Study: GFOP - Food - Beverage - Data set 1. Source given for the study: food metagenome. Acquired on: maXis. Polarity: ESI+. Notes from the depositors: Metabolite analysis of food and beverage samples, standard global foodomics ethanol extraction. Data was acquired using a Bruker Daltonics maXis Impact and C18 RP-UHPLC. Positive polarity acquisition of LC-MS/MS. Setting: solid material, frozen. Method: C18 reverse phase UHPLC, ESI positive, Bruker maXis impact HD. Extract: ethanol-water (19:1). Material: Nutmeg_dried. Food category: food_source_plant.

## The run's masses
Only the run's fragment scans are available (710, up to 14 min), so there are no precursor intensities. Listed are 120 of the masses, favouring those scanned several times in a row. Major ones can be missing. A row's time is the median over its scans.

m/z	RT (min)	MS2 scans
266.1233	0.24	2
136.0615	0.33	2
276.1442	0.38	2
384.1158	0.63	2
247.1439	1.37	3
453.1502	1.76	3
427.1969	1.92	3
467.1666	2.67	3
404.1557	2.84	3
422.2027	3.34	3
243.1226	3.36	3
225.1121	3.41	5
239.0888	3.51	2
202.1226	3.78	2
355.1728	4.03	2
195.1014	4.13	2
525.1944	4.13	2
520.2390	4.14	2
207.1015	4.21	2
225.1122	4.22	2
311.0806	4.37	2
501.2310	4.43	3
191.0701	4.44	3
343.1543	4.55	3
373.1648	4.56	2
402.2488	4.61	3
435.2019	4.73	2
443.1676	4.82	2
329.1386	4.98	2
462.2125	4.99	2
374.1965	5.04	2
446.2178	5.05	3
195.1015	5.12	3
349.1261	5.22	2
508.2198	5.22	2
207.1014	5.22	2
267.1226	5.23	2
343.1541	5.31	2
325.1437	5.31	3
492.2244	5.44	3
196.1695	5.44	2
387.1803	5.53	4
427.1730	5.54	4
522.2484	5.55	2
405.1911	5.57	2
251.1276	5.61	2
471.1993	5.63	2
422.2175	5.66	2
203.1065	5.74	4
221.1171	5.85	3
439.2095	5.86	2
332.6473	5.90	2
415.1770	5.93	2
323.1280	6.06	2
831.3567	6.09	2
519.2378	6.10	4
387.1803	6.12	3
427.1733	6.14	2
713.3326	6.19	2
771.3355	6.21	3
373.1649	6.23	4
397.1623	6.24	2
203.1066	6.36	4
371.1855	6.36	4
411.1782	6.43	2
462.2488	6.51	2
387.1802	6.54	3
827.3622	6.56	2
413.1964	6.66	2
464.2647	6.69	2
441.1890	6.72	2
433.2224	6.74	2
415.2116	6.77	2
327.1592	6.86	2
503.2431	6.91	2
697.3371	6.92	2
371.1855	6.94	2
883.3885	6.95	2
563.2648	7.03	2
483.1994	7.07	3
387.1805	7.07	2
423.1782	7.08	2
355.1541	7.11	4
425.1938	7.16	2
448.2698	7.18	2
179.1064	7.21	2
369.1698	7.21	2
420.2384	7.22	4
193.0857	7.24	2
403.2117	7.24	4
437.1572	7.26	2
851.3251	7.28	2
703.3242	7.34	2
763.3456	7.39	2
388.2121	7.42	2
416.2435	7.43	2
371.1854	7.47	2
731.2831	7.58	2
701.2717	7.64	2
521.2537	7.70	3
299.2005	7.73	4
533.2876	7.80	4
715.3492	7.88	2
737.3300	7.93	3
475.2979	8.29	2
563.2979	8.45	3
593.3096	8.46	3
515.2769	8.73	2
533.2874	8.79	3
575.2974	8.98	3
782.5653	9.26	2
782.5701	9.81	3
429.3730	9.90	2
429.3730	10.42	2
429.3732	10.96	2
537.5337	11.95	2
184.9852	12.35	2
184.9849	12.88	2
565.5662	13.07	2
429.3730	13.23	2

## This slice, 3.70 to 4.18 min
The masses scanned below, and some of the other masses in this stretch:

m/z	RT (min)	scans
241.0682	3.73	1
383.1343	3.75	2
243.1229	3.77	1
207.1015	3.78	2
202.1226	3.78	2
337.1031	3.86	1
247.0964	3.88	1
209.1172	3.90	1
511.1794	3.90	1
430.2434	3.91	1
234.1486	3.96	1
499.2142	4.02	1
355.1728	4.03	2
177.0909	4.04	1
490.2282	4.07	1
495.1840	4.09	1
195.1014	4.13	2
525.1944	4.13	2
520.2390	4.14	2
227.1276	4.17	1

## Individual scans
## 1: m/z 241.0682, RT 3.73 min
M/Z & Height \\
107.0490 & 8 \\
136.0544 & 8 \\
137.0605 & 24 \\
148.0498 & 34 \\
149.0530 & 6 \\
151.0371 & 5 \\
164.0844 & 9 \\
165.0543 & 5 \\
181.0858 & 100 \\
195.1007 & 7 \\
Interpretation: The ion is C9H14NaO6+. This ion alone may not settle the call. Much of the strong signal is not assigned to this ion.

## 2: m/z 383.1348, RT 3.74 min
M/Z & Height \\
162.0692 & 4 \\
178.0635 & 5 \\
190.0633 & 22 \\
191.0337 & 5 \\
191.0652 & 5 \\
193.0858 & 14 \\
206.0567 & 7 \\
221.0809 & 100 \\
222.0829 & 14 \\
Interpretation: Tentative composition C18H23O9+. A better scan would help confirm this. Estimated probability 0.72.
Peak formulas, by exact mass:
- 191.0337 = C10H7O4+ (loss of C8H16O5)
- 193.0858 = C11H13O3+ (loss of C7H10O6)
- 221.0809 = C12H13O4+ (loss of C6H10O5)
Candidates for C18H22O9 [M+H]+, with the chance of each:
- 0.28 Ethyl chlorogenate, CCOC(=O)C1(O)CC(O)C(O)C(OC(=O)C=Cc2ccc(O)c(O)c2)C1
- 0.04 Ethyl 4-O-caffeoylquinate, CCOC(=O)C1(O)CC(O)C(OC(=O)C=Cc2ccc(O)c(O)c2)C(O)C1
- 0.68 other

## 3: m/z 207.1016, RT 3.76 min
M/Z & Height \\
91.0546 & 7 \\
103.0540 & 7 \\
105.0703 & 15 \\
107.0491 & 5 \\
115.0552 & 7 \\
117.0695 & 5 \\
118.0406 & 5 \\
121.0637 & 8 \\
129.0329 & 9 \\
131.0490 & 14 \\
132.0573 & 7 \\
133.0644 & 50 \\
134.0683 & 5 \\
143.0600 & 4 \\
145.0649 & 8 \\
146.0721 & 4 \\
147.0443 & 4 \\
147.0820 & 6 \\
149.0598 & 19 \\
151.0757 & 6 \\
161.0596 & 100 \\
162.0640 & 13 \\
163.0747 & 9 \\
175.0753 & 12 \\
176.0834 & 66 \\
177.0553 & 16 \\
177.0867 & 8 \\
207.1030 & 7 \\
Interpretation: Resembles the [M+H-H2O]+ spectrum of 3,4,5-Trimethoxycinnamic acid (COc1cc(C=CC(=O)O)cc(OC)c1OC, m/z 221.0808); the precursor differs by +H2 -O. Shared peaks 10, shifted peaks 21. That gives C12H15O3+. Treat the relationship as a lead only.
Peak formulas, by exact mass:
- 91.0546 = C7H7+ (loss of C5H8O3)
- 103.0540 = C8H7+ (loss of C4H8O3)
- 105.0703 = C8H9+ (loss of C4H6O3)
- 107.0491 = C7H7O+ (loss of C5H8O2)
- 117.0695 = C9H9+ (loss of C3H6O3)
- 121.0637 = C8H9O+ (loss of C4H6O2)
- 129.0329 = C9H5O+
- 131.0490 = C9H7O+ (loss of C3H8O2)
- 133.0644 = C9H9O+ (loss of C3H6O2)
- 145.0649 = C10H9O+ (loss of C2H6O2)
- 147.0443 = C9H7O2+ (loss of C3H8O)
- 149.0598 = C9H9O2+ (loss of C3H6O)
- 161.0596 = C10H9O2+ (loss of C2H6O)
- 163.0747 = C10H11O2+ (loss of C2H4O)
- 175.0753 = C11H11O2+ (loss of CH4O)
- 176.0834 = C11H12O2+•
- 177.0553 = C10H9O3+ (loss of C2H6)
- 207.1030 = precursor

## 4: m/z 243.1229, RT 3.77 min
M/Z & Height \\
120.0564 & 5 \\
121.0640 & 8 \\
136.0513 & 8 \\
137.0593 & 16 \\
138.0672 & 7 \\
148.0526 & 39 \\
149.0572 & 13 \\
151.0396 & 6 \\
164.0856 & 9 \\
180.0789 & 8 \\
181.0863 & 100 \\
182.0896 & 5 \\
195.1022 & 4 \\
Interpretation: [M+H]+ of C12H18O5; best candidate, uncertain: COc1cc(CC(O)CO)cc(OC)c1OC. Estimated probability 0.61. Likely class: Phenol ethers.
Peak formulas, by exact mass:
- 121.0640 = C8H9O+ (loss of C4H10O4)
- 137.0593 = C8H9O2+ (loss of C4H10O3)
- 148.0526 = C9H8O2+•
- 181.0863 = C10H13O3+ (loss of C2H6O2)
- 195.1022 = C11H15O3+ (loss of CH4O2)
Candidates for C12H18O5 [M+H]+, with the chance of each:
- 0.61 COc1cc(CC(O)CO)cc(OC)c1OC
- 0.39 other

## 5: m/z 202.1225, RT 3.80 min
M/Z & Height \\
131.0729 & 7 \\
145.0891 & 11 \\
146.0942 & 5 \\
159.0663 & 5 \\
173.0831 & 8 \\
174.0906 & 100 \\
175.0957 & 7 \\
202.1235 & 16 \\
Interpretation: [M+H]+ of C13H15NO; a weak lead is 6-ethoxy-2,4-dimethylquinoline, CCOc1ccc2nc(C)cc(C)c2c1 or something close to it. Estimated probability 0.50. Likely class: Quinolines and derivatives.
Peak formulas, by exact mass:
- 145.0891 = C10H11N+•
- 174.0906 = C11H12NO+ (loss of C2H4)
- 202.1235 = precursor
Candidates for C13H15NO [M+H]+, with the chance of each:
- 0.46 6-ethoxy-2,4-dimethylquinoline, CCOc1ccc2nc(C)cc(C)c2c1
- 0.54 other

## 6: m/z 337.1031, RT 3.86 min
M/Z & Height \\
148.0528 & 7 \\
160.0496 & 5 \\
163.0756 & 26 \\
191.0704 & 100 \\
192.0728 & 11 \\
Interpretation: Tentative composition C18H18NaO5+. This ion alone may not settle the call. Estimated probability 0.51.
Peak formulas, by exact mass:
- 163.0756 = C10H11O2+ (loss of C8H7NaO3)
- 191.0704 = C11H11O3+ (loss of C7H7NaO2)

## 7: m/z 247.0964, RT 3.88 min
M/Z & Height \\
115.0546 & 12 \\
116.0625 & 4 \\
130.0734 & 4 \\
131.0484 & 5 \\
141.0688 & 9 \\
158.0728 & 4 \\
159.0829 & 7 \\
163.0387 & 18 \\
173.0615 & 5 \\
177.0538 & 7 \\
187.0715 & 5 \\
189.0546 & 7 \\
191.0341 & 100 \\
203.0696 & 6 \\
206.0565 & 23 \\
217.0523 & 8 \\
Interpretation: Ion C14H15O4+, likely [M+H]+ of C14H14O4; structure open. Estimated probability 0.79.
Peak formulas, by exact mass:
- 115.0546 = C9H7+ (loss of C5H8O4)
- 131.0484 = C9H7O+ (loss of C5H8O3)
- 141.0688 = C11H9+ (loss of C3H6O4)
- 163.0387 = C9H7O3+ (loss of C5H8O)
- 177.0538 = C10H9O3+ (loss of C4H6O)
- 189.0546 = C11H9O3+ (loss of C3H6O)
- 191.0341 = C10H7O4+ (loss of C4H8)
- 203.0696 = C12H11O3+ (loss of C2H4O)
- 206.0565 = C11H10O4+•

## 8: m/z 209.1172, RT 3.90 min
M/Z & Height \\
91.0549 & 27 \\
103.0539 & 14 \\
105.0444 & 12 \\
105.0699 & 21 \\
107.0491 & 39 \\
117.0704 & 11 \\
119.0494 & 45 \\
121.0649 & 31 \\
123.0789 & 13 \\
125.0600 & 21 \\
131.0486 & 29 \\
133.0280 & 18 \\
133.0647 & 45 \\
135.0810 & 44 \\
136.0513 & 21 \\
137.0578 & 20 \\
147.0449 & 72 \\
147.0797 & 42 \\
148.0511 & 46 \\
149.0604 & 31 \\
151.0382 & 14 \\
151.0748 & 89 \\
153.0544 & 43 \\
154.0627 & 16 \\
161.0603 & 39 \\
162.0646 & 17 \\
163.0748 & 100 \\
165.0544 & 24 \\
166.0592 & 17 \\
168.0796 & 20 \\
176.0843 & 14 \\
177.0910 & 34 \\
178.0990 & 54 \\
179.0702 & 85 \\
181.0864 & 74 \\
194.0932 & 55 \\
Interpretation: Ion C12H17O3+, likely [M+H]+ of C12H16O3; structure open. Estimated probability 0.73.
Peak formulas, by exact mass:
- 91.0549 = C7H7+ (loss of C5H10O3)
- 103.0539 = C8H7+ (loss of C4H10O3)
- 105.0699 = C8H9+ (loss of C4H8O3)
- 107.0491 = C7H7O+ (loss of C5H10O2)
- 117.0704 = C9H9+ (loss of C3H8O3)
- 119.0494 = C8H7O+ (loss of C4H10O2)
- 121.0649 = C8H9O+ (loss of C4H8O2)
- 125.0600 = C7H9O2+ (loss of C5H8O)
- 131.0486 = C9H7O+
- 133.0647 = C9H9O+ (loss of C3H8O2)
- 135.0810 = C9H11O+ (loss of C3H6O2)
- 136.0513 = C8H8O2+•
- 147.0797 = C10H11O+ (loss of C2H6O2)
- 148.0511 = C9H8O2+•
- 149.0604 = C9H9O2+ (loss of C3H8O)
- 151.0382 = C8H7O3+ (loss of C4H10)
- 151.0748 = C9H11O2+ (loss of C3H6O)
- 153.0544 = C8H9O3+ (loss of C4H8)
- 154.0627 = C8H10O3+•
- 161.0603 = C10H9O2+
- 163.0748 = C10H11O2+ (loss of C2H6O)
- 165.0544 = C9H9O3+ (loss of C3H8)
- 177.0910 = C11H13O2+ (loss of CH4O)
- 178.0990 = C11H14O2+•
- 179.0702 = C10H11O3+ (loss of C2H6)
- 181.0864 = C10H13O3+ (loss of C2H4)
- 194.0932 = C11H14O3+•
Candidates for C12H16O3 [M+H]+, with the chance of each:
- 0.25 Isoelemicin, CC=Cc1cc(OC)c(OC)c(OC)c1
- 0.17 alpha-Asarone, CC=Cc1cc(OC)c(OC)cc1OC
- 0.58 other

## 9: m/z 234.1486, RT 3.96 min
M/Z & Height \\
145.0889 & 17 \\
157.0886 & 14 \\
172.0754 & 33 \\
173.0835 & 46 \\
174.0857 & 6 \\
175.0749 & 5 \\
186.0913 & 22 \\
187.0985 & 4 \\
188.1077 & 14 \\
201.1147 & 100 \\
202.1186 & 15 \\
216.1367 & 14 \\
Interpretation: The ion is C14H20NO2+. Estimated probability 1.00. Likely class: Indoles and derivatives.
Peak formulas, by exact mass:
- 145.0889 = C10H11N+•
- 157.0886 = C11H11N+•
- 172.0754 = C11H10NO+
- 173.0835 = C11H11NO+•
- 175.0749 = C11H11O2+ (loss of C3H9N)
- 186.0913 = C12H12NO+
- 188.1077 = C12H14NO+ (loss of C2H6O)
- 201.1147 = C13H15NO+•

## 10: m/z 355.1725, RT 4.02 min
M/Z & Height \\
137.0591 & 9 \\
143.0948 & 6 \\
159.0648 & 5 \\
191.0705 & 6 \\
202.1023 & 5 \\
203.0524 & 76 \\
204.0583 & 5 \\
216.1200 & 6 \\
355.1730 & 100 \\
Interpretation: Ion C16H28NaO7+, likely [M+Na]+ of C16H28O7; structure open. This ion alone may not settle the call. Estimated probability 0.79.
Peak formulas, by exact mass:
- 137.0591 = C8H9O2+
- 159.0648 = C7H11O4+ (loss of C9H17NaO3)
- 191.0705 = C11H11O3+
- 203.0524 = C6H12NaO6+ (loss of C10H16O)
- 355.1730 = precursor

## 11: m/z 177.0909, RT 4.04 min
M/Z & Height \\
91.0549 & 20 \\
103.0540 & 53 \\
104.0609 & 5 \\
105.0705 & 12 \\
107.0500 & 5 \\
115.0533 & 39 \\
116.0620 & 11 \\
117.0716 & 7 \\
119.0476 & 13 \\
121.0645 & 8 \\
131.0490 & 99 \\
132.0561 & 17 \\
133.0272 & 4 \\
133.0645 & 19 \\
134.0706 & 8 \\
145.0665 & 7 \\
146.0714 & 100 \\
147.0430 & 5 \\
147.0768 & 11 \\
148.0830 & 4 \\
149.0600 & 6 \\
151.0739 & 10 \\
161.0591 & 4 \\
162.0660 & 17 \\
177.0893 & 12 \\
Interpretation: The ion is C11H13O2+. Estimated probability 1.00.
Peak formulas, by exact mass:
- 91.0549 = C7H7+ (loss of C4H6O2)
- 103.0540 = C8H7+ (loss of C3H6O2)
- 105.0705 = C8H9+ (loss of C3H4O2)
- 115.0533 = C9H7+ (loss of C2H6O2)
- 116.0620 = C9H8+•
- 121.0645 = C8H9O+ (loss of C3H4O)
- 131.0490 = C9H7O+ (loss of C2H6O)
- 132.0561 = C9H8O+•
- 133.0645 = C9H9O+ (loss of C2H4O)
- 147.0430 = C9H7O2+ (loss of C2H6)
- 149.0600 = C9H9O2+ (loss of C2H4)
- 161.0591 = C10H9O2+ (loss of CH4)
- 177.0893 = precursor

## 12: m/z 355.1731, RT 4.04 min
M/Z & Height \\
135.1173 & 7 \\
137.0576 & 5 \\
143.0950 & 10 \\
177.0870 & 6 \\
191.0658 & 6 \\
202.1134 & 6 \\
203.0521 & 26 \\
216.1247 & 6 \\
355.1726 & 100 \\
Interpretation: Ion C16H28NaO7+, likely [M+Na]+ of C16H28O7; structure open. This ion alone may not settle the call. Estimated probability 0.81.
Peak formulas, by exact mass:
- 135.1173 = C10H15+
- 137.0576 = C6H10NaO2+
- 203.0521 = C6H12NaO6+ (loss of C10H16O)
- 355.1726 = precursor

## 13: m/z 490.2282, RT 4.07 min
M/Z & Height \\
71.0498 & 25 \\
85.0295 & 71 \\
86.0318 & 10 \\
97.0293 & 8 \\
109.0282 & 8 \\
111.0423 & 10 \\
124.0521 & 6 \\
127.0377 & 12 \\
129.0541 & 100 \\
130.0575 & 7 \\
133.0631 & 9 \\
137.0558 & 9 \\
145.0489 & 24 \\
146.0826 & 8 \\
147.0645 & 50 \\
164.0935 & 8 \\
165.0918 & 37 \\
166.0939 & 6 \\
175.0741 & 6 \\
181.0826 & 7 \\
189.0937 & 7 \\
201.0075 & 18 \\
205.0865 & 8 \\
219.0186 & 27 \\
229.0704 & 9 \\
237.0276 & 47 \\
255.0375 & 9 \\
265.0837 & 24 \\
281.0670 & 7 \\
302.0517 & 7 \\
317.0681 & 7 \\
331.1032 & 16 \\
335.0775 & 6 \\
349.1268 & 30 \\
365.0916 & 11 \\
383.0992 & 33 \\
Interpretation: Ion C22H36NO11+, likely [M+NH4]+ of C22H32O11; structure open.

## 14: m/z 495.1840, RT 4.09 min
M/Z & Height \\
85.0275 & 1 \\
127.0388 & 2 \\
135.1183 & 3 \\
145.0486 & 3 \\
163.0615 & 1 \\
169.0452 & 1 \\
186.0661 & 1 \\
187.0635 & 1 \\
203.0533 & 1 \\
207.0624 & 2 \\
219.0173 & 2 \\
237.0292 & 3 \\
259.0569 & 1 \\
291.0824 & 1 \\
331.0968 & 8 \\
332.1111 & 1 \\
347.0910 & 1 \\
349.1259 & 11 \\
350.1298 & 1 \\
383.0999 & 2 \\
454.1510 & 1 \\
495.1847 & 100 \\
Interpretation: Appears at about the same time as scan 13, and the two masses fit one molecule, C22H32O11, as [M+NH4]+ there and [M+Na]+ here. That would make the ion C22H32NaO11+.

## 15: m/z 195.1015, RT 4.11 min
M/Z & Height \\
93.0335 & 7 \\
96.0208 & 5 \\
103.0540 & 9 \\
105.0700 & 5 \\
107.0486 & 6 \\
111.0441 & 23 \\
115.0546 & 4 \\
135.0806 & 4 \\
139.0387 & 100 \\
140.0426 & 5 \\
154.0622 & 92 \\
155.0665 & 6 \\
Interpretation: The ion is C11H15O3+. Estimated probability 1.00.
Peak formulas, by exact mass:
- 93.0335 = C6H5O+ (loss of C5H10O2)
- 103.0540 = C8H7+ (loss of C3H8O3)
- 105.0700 = C8H9+ (loss of C3H6O3)
- 107.0486 = C7H7O+ (loss of C4H8O2)
- 111.0441 = C6H7O2+ (loss of C5H8O)
- 115.0546 = C9H7+
- 135.0806 = C9H11O+ (loss of C2H4O2)
- 139.0387 = C7H7O3+ (loss of C4H8)
- 154.0622 = C8H10O3+•

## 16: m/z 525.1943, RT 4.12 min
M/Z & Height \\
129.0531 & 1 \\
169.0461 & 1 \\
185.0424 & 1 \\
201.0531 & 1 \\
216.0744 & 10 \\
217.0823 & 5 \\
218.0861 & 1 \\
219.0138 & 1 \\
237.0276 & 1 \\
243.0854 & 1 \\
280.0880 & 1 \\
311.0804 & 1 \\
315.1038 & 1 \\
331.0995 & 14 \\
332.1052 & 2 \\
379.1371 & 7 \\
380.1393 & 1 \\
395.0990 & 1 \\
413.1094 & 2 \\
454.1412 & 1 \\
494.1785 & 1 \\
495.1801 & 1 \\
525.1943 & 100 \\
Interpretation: [M+Na]+ of C23H34O12; a weak lead is C=CCc1cc(OC)c(OC2OC(COC3OC(C)C(O)C(O)C3O)C(O)C(O)C2O)c(OC)c1 or something close to it. Estimated probability 0.50.
Peak formulas, by exact mass:
- 169.0461 = C6H10NaO4+
- 185.0424 = C6H10NaO5+
- 217.0823 = C11H14NaO3+
- 219.0138 = C7H7O8+
- 243.0854 = C11H15O6+
- 315.1038 = C12H20NaO8+
- 331.0995 = C12H20NaO9+ (loss of C11H14O3)
- 525.1943 = precursor
Candidates for C23H34O12 [M+Na]+, with the chance of each:
- 0.39 C=CCc1cc(OC)c(OC2OC(COC3OC(C)C(O)C(O)C3O)C(O)C(O)C2O)c(OC)c1
- 0.61 other

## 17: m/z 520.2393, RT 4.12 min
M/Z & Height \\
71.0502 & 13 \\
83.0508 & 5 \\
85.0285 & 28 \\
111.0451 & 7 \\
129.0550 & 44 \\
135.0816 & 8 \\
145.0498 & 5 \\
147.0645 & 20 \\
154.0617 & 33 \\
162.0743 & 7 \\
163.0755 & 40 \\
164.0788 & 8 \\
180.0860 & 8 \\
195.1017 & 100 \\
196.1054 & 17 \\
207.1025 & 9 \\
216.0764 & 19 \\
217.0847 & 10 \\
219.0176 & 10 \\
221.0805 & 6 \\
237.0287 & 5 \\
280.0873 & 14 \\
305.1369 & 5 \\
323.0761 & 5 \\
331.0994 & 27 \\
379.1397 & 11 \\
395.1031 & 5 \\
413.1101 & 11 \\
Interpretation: Appears at about the same time as scan 16, and the two masses fit one molecule, C23H34O12, as [M+Na]+ there and [M+NH4]+ here. [M+NH4]+ of C23H34O12; a weak lead is C=CCc1cc(OC)c(OC2OC(COC3OC(C)C(O)C(O)C3O)C(O)C(O)C2O)c(OC)c1 or something close to it. Estimated probability 0.51. Likely class: Organooxygen compounds.
Peak formulas, by exact mass:
- 85.0285 = C4H5O2+
- 129.0550 = C6H9O3+
- 145.0498 = C6H9O4+
- 147.0645 = C6H11O4+
- 154.0617 = C8H10O3+•
- 163.0755 = C10H11O2+
- 180.0860 = C6H14NO5+
- 195.1017 = C11H15O3+
- 217.0847 = C13H13O3+
- 221.0805 = C12H13O4+
- 280.0873 = C21H12O+•
Candidates for C23H34O12 [M+NH4]+, with the chance of each:
- 0.38 C=CCc1cc(OC)c(OC2OC(COC3OC(C)C(O)C(O)C3O)C(O)C(O)C2O)c(OC)c1
- 0.62 other

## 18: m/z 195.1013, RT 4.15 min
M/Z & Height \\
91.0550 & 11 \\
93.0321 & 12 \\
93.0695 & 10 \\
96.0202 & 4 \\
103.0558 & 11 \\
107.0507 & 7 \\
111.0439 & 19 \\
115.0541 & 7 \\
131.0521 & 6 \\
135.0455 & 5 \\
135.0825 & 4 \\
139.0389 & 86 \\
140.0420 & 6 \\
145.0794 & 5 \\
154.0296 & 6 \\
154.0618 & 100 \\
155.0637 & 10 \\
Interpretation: Mass differences fit C4H8 to 139.0389. Fragments with one fitting formula: 139.0389 C7H7O3+, 111.0439 C6H7O2+, 93.0695 C7H9+. Formula candidates: C11H15O3+, score 0.46. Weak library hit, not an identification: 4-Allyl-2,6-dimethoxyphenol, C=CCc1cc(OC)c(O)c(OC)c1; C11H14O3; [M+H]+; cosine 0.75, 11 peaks.

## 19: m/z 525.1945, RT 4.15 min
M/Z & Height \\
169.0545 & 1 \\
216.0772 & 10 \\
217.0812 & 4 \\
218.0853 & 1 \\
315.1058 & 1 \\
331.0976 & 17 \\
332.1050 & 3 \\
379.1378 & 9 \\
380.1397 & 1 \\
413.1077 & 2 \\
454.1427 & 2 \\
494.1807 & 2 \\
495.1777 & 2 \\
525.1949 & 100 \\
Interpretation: The ion is C23H34NaO12+. This ion alone may not settle the call.

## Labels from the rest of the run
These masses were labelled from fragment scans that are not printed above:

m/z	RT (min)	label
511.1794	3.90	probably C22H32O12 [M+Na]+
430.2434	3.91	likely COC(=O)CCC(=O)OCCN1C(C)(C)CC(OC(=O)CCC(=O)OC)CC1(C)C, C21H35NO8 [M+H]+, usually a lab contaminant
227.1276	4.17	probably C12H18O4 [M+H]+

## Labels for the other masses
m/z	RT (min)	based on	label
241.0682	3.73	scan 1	probably C9H14NaO6+ (the spectrum may be mixed)
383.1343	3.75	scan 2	tentatively C18H23O9+
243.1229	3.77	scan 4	tentatively COc1cc(CC(O)CO)cc(OC)c1OC, C12H18O5 [M+H]+
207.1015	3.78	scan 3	C12H15O3+
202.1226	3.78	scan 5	tentatively 6-ethoxy-2,4-dimethylquinoline or an isomer, C13H15NO [M+H]+
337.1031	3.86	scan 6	tentatively C18H18NaO5+
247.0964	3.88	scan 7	probably C14H14O4 [M+H]+
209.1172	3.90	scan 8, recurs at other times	probably C12H16O3 [M+H]+ (perhaps background, or a peak's tail)
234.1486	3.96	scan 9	C14H20NO2+
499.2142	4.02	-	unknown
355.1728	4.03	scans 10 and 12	probably C16H28O7 [M+Na]+
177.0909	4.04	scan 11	C11H13O2+
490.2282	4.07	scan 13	probably C22H32O11 [M+NH4]+
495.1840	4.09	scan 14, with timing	probably [M+Na]+ of the molecule that gives 490.2282 (C22H32O11)
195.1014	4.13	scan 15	C11H15O3+
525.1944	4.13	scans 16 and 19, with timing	probably [M+Na]+ of the molecule that gives 520.2390 (C23H34O12)
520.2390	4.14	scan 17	tentatively C=CCc1cc(OC)c(OC2OC(COC3OC(C)C(O)C(O)C3O)C(O)C(O)C2O)c(OC)c1 or an isomer, C23H34O12 [M+NH4]+

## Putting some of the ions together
- At 4.07 min, 2 masses probably come from one molecule, C22H32O11: 490.2282 [M+NH4]+ and 495.1840 [M+Na]+.
- At 4.14 min, 2 masses probably come from one molecule, tentatively C=CCc1cc(OC)c(OC2OC(COC3OC(C)C(O)C(O)C3O)C(O)C(O)C2O)c(OC)c1 or an isomer (C23H34O12): 520.2390 [M+NH4]+ and 525.1944 [M+Na]+.